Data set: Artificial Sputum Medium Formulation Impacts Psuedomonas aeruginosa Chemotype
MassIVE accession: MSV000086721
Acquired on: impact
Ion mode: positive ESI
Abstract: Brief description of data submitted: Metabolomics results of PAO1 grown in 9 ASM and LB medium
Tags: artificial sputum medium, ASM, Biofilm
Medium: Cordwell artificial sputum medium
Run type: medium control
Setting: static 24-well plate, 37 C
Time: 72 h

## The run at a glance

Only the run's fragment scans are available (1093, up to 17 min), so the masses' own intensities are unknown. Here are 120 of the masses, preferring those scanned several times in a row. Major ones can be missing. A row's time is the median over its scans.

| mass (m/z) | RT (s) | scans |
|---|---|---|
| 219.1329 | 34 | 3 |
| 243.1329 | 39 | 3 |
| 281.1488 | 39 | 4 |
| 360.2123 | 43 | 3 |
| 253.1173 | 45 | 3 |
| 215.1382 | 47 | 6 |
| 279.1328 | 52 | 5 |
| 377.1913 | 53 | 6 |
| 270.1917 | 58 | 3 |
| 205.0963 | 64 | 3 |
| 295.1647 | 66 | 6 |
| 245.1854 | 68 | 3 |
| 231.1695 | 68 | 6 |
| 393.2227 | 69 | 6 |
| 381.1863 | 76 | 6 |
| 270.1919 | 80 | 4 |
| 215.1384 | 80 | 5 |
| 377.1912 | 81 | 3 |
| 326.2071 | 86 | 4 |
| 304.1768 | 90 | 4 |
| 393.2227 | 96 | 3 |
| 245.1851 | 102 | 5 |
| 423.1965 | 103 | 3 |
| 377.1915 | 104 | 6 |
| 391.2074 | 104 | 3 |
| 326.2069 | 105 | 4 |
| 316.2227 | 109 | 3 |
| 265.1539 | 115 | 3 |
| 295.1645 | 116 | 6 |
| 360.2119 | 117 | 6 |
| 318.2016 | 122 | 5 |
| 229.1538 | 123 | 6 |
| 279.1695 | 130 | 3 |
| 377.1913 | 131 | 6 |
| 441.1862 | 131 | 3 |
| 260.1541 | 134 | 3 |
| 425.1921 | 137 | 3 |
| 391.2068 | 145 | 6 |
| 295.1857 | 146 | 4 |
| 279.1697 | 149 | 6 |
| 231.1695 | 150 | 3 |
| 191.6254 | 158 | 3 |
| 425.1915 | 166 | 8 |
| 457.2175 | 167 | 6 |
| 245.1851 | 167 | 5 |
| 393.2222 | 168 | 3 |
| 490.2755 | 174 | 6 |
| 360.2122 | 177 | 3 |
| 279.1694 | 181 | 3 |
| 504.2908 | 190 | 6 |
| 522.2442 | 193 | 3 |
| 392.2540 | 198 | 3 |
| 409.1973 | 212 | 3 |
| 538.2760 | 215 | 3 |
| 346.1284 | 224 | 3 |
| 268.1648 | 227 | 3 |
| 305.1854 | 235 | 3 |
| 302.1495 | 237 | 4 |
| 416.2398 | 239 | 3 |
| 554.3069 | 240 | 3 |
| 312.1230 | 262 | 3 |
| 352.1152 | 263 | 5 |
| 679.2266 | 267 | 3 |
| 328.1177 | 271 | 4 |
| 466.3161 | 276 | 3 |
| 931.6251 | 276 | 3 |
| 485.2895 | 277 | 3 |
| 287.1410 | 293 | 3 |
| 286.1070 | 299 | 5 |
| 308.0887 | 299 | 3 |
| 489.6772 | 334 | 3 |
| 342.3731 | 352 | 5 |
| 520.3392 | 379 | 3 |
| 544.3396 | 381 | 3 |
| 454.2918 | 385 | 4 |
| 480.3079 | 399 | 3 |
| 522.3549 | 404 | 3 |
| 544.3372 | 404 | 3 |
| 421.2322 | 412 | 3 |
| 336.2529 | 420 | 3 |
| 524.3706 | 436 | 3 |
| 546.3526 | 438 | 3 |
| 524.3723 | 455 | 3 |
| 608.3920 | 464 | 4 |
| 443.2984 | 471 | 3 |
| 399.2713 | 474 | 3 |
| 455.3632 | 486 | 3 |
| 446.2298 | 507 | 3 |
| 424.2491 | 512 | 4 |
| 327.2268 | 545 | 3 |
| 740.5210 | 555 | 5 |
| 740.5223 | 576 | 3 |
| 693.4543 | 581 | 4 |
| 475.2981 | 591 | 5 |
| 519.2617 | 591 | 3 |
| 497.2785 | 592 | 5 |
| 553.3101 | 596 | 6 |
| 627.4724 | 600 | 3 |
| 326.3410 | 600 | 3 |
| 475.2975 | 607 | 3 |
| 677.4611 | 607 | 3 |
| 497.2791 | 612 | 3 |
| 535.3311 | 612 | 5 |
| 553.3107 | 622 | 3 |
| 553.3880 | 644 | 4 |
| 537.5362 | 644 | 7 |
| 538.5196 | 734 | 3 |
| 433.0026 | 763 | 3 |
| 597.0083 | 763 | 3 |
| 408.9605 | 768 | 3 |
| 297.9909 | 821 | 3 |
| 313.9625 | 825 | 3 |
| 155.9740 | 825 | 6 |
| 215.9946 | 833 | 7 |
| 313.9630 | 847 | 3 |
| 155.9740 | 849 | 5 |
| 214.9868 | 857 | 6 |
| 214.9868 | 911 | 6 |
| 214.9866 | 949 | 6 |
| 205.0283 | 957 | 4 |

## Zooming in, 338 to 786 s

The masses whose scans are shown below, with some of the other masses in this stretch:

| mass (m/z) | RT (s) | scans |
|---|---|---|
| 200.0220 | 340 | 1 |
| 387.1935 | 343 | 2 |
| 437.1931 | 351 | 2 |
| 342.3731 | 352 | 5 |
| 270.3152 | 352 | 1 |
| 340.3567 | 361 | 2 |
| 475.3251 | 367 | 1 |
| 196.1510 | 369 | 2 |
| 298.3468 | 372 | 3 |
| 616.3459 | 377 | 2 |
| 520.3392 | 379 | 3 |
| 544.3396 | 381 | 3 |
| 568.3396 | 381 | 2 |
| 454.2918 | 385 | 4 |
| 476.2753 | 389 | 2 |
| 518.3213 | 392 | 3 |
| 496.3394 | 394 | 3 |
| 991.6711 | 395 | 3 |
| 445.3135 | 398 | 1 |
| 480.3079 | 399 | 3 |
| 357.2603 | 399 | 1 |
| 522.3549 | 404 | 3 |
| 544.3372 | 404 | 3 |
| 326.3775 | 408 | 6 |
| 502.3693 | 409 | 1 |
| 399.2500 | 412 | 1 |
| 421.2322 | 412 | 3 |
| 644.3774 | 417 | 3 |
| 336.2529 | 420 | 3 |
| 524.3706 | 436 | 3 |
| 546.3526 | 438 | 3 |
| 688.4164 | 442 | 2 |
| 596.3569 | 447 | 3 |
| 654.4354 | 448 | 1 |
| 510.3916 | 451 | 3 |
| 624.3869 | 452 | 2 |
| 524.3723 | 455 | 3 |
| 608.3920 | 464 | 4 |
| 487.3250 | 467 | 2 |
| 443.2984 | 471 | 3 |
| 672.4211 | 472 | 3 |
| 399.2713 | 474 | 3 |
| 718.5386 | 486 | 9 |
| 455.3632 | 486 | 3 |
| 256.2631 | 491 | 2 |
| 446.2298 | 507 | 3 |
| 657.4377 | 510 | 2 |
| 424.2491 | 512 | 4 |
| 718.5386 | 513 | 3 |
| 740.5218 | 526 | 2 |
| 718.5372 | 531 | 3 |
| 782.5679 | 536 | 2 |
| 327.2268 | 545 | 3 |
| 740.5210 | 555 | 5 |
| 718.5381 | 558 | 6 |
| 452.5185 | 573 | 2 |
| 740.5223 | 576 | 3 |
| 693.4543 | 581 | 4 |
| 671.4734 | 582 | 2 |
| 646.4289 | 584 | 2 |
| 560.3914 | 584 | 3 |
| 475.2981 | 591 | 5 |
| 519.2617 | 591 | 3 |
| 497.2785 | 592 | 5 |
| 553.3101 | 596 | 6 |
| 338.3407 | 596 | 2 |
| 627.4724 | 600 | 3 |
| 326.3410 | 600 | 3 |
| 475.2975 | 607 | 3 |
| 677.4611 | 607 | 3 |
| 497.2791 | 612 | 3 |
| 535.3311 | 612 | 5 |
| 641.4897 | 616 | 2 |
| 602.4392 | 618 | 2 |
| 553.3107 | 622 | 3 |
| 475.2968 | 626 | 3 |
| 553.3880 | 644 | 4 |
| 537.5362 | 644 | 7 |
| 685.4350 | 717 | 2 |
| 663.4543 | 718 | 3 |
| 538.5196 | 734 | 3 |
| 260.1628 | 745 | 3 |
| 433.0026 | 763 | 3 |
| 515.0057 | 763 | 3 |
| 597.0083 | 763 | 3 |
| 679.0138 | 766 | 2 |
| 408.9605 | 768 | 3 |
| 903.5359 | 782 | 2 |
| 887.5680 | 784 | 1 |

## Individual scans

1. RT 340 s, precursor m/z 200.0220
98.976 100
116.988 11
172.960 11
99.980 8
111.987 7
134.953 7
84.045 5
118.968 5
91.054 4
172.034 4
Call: Reads as inorganic or metal-containing ion. This scan alone may not settle the call. Confidence 0.77.

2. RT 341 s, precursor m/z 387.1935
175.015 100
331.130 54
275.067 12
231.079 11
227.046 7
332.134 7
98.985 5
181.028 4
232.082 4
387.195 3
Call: Ion formula probably C19H32O6P+. Confidence 0.66.
Structure candidates for C19H31O6P [M+H]+, most likely first:
- 0.18 CC(C)(C)c1ccc(OP2(=O)OCC(CO)(CO)CO2)c(C(C)(C)C)c1 (in silico)
- 0.82 none of these
Assigned peaks:
- 387.195 C19H32O6P+ precursor
- 331.130 C15H24O6P+
- 275.067 C11H16O6P+
- 227.046 C10H12O4P+
- 175.015 C6H8O4P+

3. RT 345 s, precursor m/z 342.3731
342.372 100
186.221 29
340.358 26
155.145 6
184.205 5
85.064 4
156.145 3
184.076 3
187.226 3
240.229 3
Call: Ion formula probably C22H48NO+. This scan alone may not settle the call.

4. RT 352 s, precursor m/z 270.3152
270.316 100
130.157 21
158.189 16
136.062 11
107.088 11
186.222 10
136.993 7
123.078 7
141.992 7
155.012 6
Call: The ion is C18H40N+.

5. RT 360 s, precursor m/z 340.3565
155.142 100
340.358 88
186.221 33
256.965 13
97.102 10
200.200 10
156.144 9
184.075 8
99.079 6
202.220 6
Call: Ion formula probably C22H46NO+. Confidence 0.74.
Structure candidates for C22H45NO [M+H]+, most likely first:
- 0.06 N-(4-pentoxypent-4-enyl)-N-propylnonan-1-amine, C=C(CCCN(CCC)CCCCCCCCC)OCCCCC
- 0.06 Docosanamide, CCCCCCCCCCCCCCCCCCCCCC(N)=O
- 0.88 none of these
Assigned peaks:
- 340.358 C22H46NO+ precursor
- 200.200 C12H26NO+
- 186.221 C12H28N+
- 155.142 C10H19O+

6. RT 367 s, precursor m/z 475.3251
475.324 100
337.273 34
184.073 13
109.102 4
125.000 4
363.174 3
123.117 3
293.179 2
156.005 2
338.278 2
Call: Fragments with one fitting formula: 123.117 C9H15+, 109.102 C8H13+.

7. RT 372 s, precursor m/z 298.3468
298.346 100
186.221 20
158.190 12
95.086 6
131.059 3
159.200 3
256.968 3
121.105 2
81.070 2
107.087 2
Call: The ion is C20H44N+.

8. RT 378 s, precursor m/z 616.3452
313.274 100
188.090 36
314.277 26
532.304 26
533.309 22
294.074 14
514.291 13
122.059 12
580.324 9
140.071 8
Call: Ion C27H55NO12P+, likely [M+H]+ of C27H54NO12P; structure open. Confidence 0.89. Class: Glycerophospholipids.
Structure candidates for C27H54NO12P [M+H]+, most likely first:
- 0.41 CCCCCCCCCCCCCCCC(=O)OCC(O)COP(=O)(O)OCCNCC1(O)OCC(O)C(O)C1O
- 0.13 CCCCCCCCCCCCCCCC(=O)OC(CO)COP(=O)(O)OCCNCC1(O)OCC(O)C(O)C1O
- 0.46 none of these
Assigned peaks:
- 580.324 C27H51NO10P+
- 533.309 C23H50O11P+
- 532.304 C26H47NO8P+
- 514.291 C26H45NO7P+
- 313.274 C19H37O3+
- 140.071 C7H10NO2+
- 122.059 C7H8NO+

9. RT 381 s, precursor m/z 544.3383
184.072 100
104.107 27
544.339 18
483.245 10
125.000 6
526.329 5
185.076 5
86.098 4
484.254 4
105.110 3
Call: Likely the lipid LPC 20:4 (C28H50NO7P, [M+H]+). Confidence 0.73.
Assigned peaks:
- 544.339 C28H51NO7P+ precursor
- 526.329 C28H49NO6P+
- 184.072 C5H15NO4P+
- 125.000 C2H6O4P+
- 104.107 C5H14NO+

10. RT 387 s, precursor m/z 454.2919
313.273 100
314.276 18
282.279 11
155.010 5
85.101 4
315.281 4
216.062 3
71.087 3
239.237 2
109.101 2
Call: LPE 16:0, C21H44NO7P, [M+H]+; lysophosphatidylethanolamine by its class-specific fragments.
Assigned peaks:
- 313.273 C19H37O3+
- 282.279 C18H36NO+
- 155.010 C3H8O5P+
- 85.101 C6H13+

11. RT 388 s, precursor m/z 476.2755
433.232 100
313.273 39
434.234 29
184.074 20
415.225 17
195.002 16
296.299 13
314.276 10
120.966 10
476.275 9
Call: Comes out with scan 10, and together they fit one molecule, C21H44NO7P, as [M+H]+ there and [M+Na]+ here. Likely the lipid LPE 16:0 (C21H44NO7P, [M+Na]+). This scan alone may not settle the call. Confidence 0.78.
Assigned peaks:
- 476.275 C21H44NNaO7P+ precursor
- 433.232 C19H39NaO7P+
- 313.273 C19H37O3+
- 195.002 C3H9NaO6P+

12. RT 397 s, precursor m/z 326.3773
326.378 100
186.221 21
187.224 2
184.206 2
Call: Likely Didecyl-dimethylammonium, CCCCCCCCCC[N+](C)(C)CCCCCCCCCC or a close isomer (C22H48N, [M]+). Confidence 0.81. Class: Organonitrogen compounds.
Assigned peaks:
- 326.378 C22H48N+ precursor
- 186.221 C12H28N+
- 184.206 C12H26N+

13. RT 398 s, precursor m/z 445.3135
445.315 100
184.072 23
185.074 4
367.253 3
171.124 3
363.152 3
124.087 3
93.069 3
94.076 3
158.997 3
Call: Fragments with one fitting formula: 93.069 C7H9+.

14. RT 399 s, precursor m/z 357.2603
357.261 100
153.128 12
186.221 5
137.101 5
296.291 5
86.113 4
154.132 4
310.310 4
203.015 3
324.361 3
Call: Ion formula probably C20H37O5+. This scan alone may not settle the call.

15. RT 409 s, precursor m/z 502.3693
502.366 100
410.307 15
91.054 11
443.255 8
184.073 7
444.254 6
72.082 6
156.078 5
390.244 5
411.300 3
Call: Fragments with one fitting formula: 91.054 C7H7+. Commonly read as 91.054 (benzyl or tropylium), though other structures fit.

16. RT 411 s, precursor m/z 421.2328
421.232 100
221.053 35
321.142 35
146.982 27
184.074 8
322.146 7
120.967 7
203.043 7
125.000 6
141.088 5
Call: Not annotated.

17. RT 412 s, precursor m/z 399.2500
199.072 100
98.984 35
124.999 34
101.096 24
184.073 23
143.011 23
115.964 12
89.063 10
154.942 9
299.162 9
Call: Tentatively Tri(butoxyethyl)phosphate, CCCCOCCOP(=O)(OCCOCCCC)OCCOCCCC (C18H39O7P, [M+H]+). Confidence 0.56. Class: Organic phosphoric acids and derivatives.
Structure candidates for C18H39O7P [M+H]+, most likely first:
- 0.56 Tri(butoxyethyl)phosphate, CCCCOCCOP(=O)(OCCOCCCC)OCCOCCCC
- 0.06 tris[1-(2-methylpropoxy)ethyl] phosphate, CC(C)COC(C)OP(=O)(OC(C)OCC(C)C)OC(C)OCC(C)C
- 0.38 none of these
Assigned peaks:
- 299.162 C12H28O6P+
- 199.072 C6H16O5P+
- 143.011 C2H8O5P+
- 124.999 C2H6O4P+
- 101.096 C6H13O+
- 98.984 H4O4P+

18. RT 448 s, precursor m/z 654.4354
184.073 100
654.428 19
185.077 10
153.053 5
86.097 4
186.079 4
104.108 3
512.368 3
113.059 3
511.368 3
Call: Ion formula probably C32H65NO10P+. Confidence 0.64.
Assigned peaks:
- 654.428 C32H65NO10P+ precursor
- 184.073 C5H15NO4P+

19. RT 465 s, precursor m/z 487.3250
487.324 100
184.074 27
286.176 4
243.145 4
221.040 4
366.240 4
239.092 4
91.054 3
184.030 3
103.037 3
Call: Fragments with one fitting formula: 91.054 C7H7+.

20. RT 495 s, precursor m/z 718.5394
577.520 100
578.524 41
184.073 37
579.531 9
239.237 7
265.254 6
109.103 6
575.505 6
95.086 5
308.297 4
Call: The ion is C39H77NO8P+. Confidence 1.00. Class: Glycerophospholipids.
Assigned peaks:
- 579.531 C37H71O4+
- 577.520 C37H69O4+
- 575.505 C37H67O4+
- 239.237 C16H31O+
- 184.073 C5H15NO4P+
- 95.086 C7H11+

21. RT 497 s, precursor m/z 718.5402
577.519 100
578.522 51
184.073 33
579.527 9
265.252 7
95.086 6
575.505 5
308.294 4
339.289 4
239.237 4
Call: The ion is C39H77NO8P+. Confidence 1.00. Class: Glycerophospholipids.
Assigned peaks:
- 577.519 C37H69O4+
- 575.505 C37H67O4+
- 339.289 C21H39O3+
- 308.294 C20H38NO+
- 265.252 C18H33O+
- 184.073 C5H15NO4P+
- 95.086 C7H11+

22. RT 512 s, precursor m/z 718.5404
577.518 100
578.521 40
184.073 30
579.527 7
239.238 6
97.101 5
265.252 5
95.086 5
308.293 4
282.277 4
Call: The ion is C39H77NO8P+. Confidence 1.00. Class: Glycerophospholipids.
Assigned peaks:
- 577.518 C37H69O4+
- 265.252 C18H33O+
- 239.238 C16H31O+
- 184.073 C5H15NO4P+
- 97.101 C7H13+
- 95.086 C7H11+

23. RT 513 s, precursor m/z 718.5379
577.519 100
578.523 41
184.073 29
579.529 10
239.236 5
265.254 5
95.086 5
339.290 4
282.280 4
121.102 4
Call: The ion is C39H77NO8P+. Confidence 1.00. Class: Glycerophospholipids.
Assigned peaks:
- 577.519 C37H69O4+
- 239.236 C16H31O+
- 184.073 C5H15NO4P+
- 95.086 C7H11+

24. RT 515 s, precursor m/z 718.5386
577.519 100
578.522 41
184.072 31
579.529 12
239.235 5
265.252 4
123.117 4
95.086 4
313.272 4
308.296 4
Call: The ion is C39H77NO8P+. Confidence 1.00. Class: Glycerophospholipids.
Assigned peaks:
- 577.519 C37H69O4+
- 265.252 C18H33O+
- 239.235 C16H31O+
- 184.072 C5H15NO4P+
- 123.117 C9H15+
- 95.086 C7H11+

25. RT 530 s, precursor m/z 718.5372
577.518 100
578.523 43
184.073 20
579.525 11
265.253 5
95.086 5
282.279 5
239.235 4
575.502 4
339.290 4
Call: The ion is C39H77NO8P+. Confidence 1.00. Class: Glycerophospholipids.
Assigned peaks:
- 577.518 C37H69O4+
- 575.502 C37H67O4+
- 282.279 C18H36NO+
- 265.253 C18H33O+
- 239.235 C16H31O+
- 184.073 C5H15NO4P+

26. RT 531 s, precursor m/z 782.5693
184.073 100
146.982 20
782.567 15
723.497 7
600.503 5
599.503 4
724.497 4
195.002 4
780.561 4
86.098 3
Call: The ion is C42H82NNaO8P+. Confidence 0.97. Class: Glycerophospholipids.
Assigned peaks:
- 782.567 C42H82NNaO8P+ precursor
- 723.497 C39H73NaO8P+
- 195.002 C3H9NaO6P+
- 146.982 C2H5NaO4P+

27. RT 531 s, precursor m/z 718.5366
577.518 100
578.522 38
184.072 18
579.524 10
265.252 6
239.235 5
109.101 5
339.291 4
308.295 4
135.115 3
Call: The ion is C39H77NO8P+. Confidence 1.00. Class: Glycerophospholipids.
Assigned peaks:
- 577.518 C37H69O4+
- 265.252 C18H33O+
- 239.235 C16H31O+
- 184.072 C5H15NO4P+
- 109.101 C8H13+

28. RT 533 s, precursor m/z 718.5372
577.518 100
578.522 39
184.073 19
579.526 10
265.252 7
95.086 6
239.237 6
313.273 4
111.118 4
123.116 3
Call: The ion is C39H77NO8P+. Confidence 1.00. Class: Glycerophospholipids.
Assigned peaks:
- 577.518 C37H69O4+
- 265.252 C18H33O+
- 239.237 C16H31O+
- 184.073 C5H15NO4P+
- 95.086 C7H11+

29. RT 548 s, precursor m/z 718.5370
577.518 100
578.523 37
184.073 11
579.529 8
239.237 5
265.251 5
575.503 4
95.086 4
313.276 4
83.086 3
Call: The ion is C39H77NO8P+. Confidence 1.00. Class: Glycerophospholipids.
Assigned peaks:
- 577.518 C37H69O4+
- 575.503 C37H67O4+
- 265.251 C18H33O+
- 239.237 C16H31O+
- 184.073 C5H15NO4P+

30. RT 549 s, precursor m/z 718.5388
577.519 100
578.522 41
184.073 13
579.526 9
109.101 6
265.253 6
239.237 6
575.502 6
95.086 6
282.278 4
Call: The ion is C39H77NO8P+. Confidence 1.00. Class: Glycerophospholipids.
Assigned peaks:
- 577.519 C37H69O4+
- 575.502 C37H67O4+
- 265.253 C18H33O+
- 239.237 C16H31O+
- 184.073 C5H15NO4P+
- 109.101 C8H13+
- 95.086 C7H11+

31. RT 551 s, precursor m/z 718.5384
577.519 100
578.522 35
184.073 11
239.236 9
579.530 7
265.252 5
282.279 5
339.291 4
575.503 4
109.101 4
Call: The ion is C39H77NO8P+. Confidence 1.00. Class: Glycerophospholipids.
Assigned peaks:
- 577.519 C37H69O4+
- 575.503 C37H67O4+
- 282.279 C18H36NO+
- 265.252 C18H33O+
- 239.236 C16H31O+
- 184.073 C5H15NO4P+
- 109.101 C8H13+

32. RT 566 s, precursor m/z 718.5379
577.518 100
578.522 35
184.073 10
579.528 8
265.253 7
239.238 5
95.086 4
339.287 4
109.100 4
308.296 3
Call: The ion is C39H77NO8P+. Confidence 1.00. Class: Glycerophospholipids.
Assigned peaks:
- 577.518 C37H69O4+
- 265.253 C18H33O+
- 184.073 C5H15NO4P+
- 95.086 C7H11+

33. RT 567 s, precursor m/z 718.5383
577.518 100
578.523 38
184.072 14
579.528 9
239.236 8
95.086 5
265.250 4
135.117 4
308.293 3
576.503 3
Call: The ion is C39H77NO8P+. Confidence 1.00. Class: Glycerophospholipids.
Assigned peaks:
- 577.518 C37H69O4+
- 239.236 C16H31O+
- 184.072 C5H15NO4P+
- 95.086 C7H11+

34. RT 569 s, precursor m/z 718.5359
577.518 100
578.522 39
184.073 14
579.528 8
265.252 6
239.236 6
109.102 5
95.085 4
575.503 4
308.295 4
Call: The ion is C39H77NO8P+. Confidence 1.00. Class: Glycerophospholipids.
Assigned peaks:
- 577.518 C37H69O4+
- 575.503 C37H67O4+
- 265.252 C18H33O+
- 239.236 C16H31O+
- 184.073 C5H15NO4P+
- 109.102 C8H13+
- 95.085 C7H11+

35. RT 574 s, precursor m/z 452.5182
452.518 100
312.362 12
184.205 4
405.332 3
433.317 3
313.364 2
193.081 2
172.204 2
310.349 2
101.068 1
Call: The ion is C31H66N+. Confidence 0.94. Class: Organonitrogen compounds.
Structure candidates for C31H66N [M]+, most likely first:
- 0.29 tris-decyl(methyl)azanium, CCCCCCCCCC[N+](C)(CCCCCCCCCC)CCCCCCCCCC
- 0.71 none of these
Assigned peaks:
- 452.518 C31H66N+ precursor
- 312.362 C21H46N+
- 184.205 C12H26N+

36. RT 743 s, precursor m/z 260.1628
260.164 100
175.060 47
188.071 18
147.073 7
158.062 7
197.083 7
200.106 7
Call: The ion is C16H22NO2+. This scan alone may not settle the call.

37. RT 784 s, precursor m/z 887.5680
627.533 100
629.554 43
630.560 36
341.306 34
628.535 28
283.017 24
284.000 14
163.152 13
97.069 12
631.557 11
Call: No annotation.

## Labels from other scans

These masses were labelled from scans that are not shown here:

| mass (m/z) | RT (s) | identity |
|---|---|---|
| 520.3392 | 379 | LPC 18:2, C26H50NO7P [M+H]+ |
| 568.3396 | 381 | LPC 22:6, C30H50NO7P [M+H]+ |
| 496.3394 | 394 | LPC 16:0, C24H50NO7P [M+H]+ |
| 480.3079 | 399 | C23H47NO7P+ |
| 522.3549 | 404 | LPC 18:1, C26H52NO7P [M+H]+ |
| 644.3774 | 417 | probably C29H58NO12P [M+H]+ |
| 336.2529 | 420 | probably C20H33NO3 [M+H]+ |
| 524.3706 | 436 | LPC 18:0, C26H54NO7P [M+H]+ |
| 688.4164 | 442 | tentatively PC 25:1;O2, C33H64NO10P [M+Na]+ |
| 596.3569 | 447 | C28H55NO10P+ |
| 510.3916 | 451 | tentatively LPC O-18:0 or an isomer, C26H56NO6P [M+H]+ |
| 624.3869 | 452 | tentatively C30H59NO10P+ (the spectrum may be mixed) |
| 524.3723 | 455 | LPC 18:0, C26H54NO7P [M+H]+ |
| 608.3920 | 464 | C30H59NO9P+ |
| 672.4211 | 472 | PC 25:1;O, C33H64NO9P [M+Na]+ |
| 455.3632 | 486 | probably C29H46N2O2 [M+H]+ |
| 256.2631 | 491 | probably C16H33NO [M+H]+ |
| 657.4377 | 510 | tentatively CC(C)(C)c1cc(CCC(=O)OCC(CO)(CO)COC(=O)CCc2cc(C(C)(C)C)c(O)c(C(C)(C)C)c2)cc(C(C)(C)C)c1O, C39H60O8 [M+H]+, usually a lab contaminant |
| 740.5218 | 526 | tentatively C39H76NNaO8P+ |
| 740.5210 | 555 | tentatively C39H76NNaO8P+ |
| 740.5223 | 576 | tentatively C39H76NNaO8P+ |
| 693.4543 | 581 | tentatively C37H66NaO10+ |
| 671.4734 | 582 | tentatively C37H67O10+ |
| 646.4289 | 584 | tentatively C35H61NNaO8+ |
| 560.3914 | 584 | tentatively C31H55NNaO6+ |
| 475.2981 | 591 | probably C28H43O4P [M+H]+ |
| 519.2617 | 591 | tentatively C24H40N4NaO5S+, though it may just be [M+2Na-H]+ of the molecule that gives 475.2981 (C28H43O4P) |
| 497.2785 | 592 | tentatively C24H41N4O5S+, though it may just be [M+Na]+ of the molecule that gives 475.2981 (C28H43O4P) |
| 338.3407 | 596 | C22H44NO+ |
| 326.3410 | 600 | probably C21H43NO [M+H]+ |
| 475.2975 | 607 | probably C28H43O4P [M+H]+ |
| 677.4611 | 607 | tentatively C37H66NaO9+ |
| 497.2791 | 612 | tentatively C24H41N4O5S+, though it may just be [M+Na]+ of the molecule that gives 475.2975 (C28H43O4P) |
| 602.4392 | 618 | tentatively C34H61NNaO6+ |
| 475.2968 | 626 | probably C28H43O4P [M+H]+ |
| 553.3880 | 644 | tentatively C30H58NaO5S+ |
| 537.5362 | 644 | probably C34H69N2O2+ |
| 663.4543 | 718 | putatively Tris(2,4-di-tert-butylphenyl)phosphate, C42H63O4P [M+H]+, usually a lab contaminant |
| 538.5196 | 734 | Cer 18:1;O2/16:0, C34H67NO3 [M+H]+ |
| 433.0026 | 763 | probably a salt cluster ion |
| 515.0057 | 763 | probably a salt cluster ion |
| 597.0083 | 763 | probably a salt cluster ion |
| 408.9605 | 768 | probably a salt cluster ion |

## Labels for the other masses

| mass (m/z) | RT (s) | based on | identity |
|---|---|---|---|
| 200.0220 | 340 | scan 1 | probably an inorganic or metal-containing ion |
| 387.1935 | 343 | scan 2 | tentatively C19H32O6P+ |
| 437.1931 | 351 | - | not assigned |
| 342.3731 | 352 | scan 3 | tentatively C22H48NO+ |
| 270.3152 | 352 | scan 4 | probably C18H40N+ |
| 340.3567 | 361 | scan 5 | tentatively C22H46NO+ |
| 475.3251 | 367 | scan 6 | not assigned |
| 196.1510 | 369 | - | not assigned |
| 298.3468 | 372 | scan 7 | probably C20H44N+ |
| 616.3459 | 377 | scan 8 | probably C27H54NO12P [M+H]+ |
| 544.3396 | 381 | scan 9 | likely LPC 20:4, C28H50NO7P [M+H]+ |
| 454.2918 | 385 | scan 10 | LPE 16:0, C21H44NO7P [M+H]+ |
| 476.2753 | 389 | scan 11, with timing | probably [M+Na]+ of the molecule that gives 454.2918 (LPE 16:0) |
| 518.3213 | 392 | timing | probably [M+Na]+ of the molecule that gives 496.3394 (LPC 16:0) |
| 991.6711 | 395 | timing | probably [2M+H]+ of the molecule that gives 496.3394 (LPC 16:0) |
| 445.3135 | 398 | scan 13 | not assigned |
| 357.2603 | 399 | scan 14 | tentatively C20H37O5+ |
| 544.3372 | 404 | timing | probably [M+Na]+ of the molecule that gives 522.3549 (LPC 18:1) |
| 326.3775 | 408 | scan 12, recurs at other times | likely Didecyl-dimethylammonium or an isomer, C22H48N [M]+, usually a lab contaminant (perhaps background, or a peak's tail) |
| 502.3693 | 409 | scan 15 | not assigned |
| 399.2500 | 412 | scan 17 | tentatively Tri(butoxyethyl)phosphate, C18H39O7P [M+H]+, usually a lab contaminant |
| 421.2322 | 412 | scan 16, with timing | probably [M+Na]+ of the molecule that gives 399.2500 (tentatively Tri(butoxyethyl)phosphate), usually a lab contaminant |
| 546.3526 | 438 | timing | probably [M+Na]+ of the molecule that gives 524.3706 (LPC 18:0) |
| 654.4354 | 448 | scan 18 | tentatively C32H65NO10P+ |
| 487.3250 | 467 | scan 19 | not assigned |
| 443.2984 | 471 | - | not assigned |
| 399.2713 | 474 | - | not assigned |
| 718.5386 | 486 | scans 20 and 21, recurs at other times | C39H77NO8P+ (perhaps background, or a peak's tail) |
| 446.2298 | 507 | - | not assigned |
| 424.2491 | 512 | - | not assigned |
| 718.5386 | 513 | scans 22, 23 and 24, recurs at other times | C39H77NO8P+ (perhaps background, or a peak's tail) |
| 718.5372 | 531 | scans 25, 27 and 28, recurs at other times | C39H77NO8P+ (perhaps background, or a peak's tail) |
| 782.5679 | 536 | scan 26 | C42H82NNaO8P+ |
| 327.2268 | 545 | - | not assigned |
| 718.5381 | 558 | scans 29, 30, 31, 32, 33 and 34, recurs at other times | C39H77NO8P+ (perhaps background, or a peak's tail) |
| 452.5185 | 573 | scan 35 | C31H66N+ |
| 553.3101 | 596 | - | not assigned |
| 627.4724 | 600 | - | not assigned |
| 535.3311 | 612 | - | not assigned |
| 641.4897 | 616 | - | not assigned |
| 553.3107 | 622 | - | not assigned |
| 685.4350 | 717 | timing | probably [M+Na]+ of the molecule that gives 663.4543 (putatively Tris(2,4-di-tert-butylphenyl)phosphate), usually a lab contaminant |
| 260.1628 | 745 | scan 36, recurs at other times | probably C16H22NO2+ (perhaps background, or a peak's tail) |
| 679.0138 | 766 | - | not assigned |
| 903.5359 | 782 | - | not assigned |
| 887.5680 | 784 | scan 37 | not assigned |

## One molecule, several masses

- At 385 s, 2 masses probably come from one molecule, LPE 16:0 (C21H44NO7P): 454.2918 [M+H]+ and 476.2753 [M+Na]+.
- At 394 s, 3 masses probably come from one molecule, LPC 16:0 (C24H50NO7P): 496.3394 [M+H]+, 518.3213 [M+Na]+ and 991.6711 [2M+H]+.
- At 404 s, 2 masses probably come from one molecule, LPC 18:1 (C26H52NO7P): 522.3549 [M+H]+ and 544.3372 [M+Na]+.
- At 412 s, 2 masses probably come from one molecule, tentatively Tri(butoxyethyl)phosphate (C18H39O7P), usually a lab contaminant: 399.2500 [M+H]+ and 421.2322 [M+Na]+.
- At 436 s, 2 masses probably come from one molecule, LPC 18:0 (C26H54NO7P): 524.3706 [M+H]+ and 546.3526 [M+Na]+.
- At 718 s, 2 masses probably come from one molecule, putatively Tris(2,4-di-tert-butylphenyl)phosphate (C42H63O4P), usually a lab contaminant: 663.4543 [M+H]+ and 685.4350 [M+Na]+.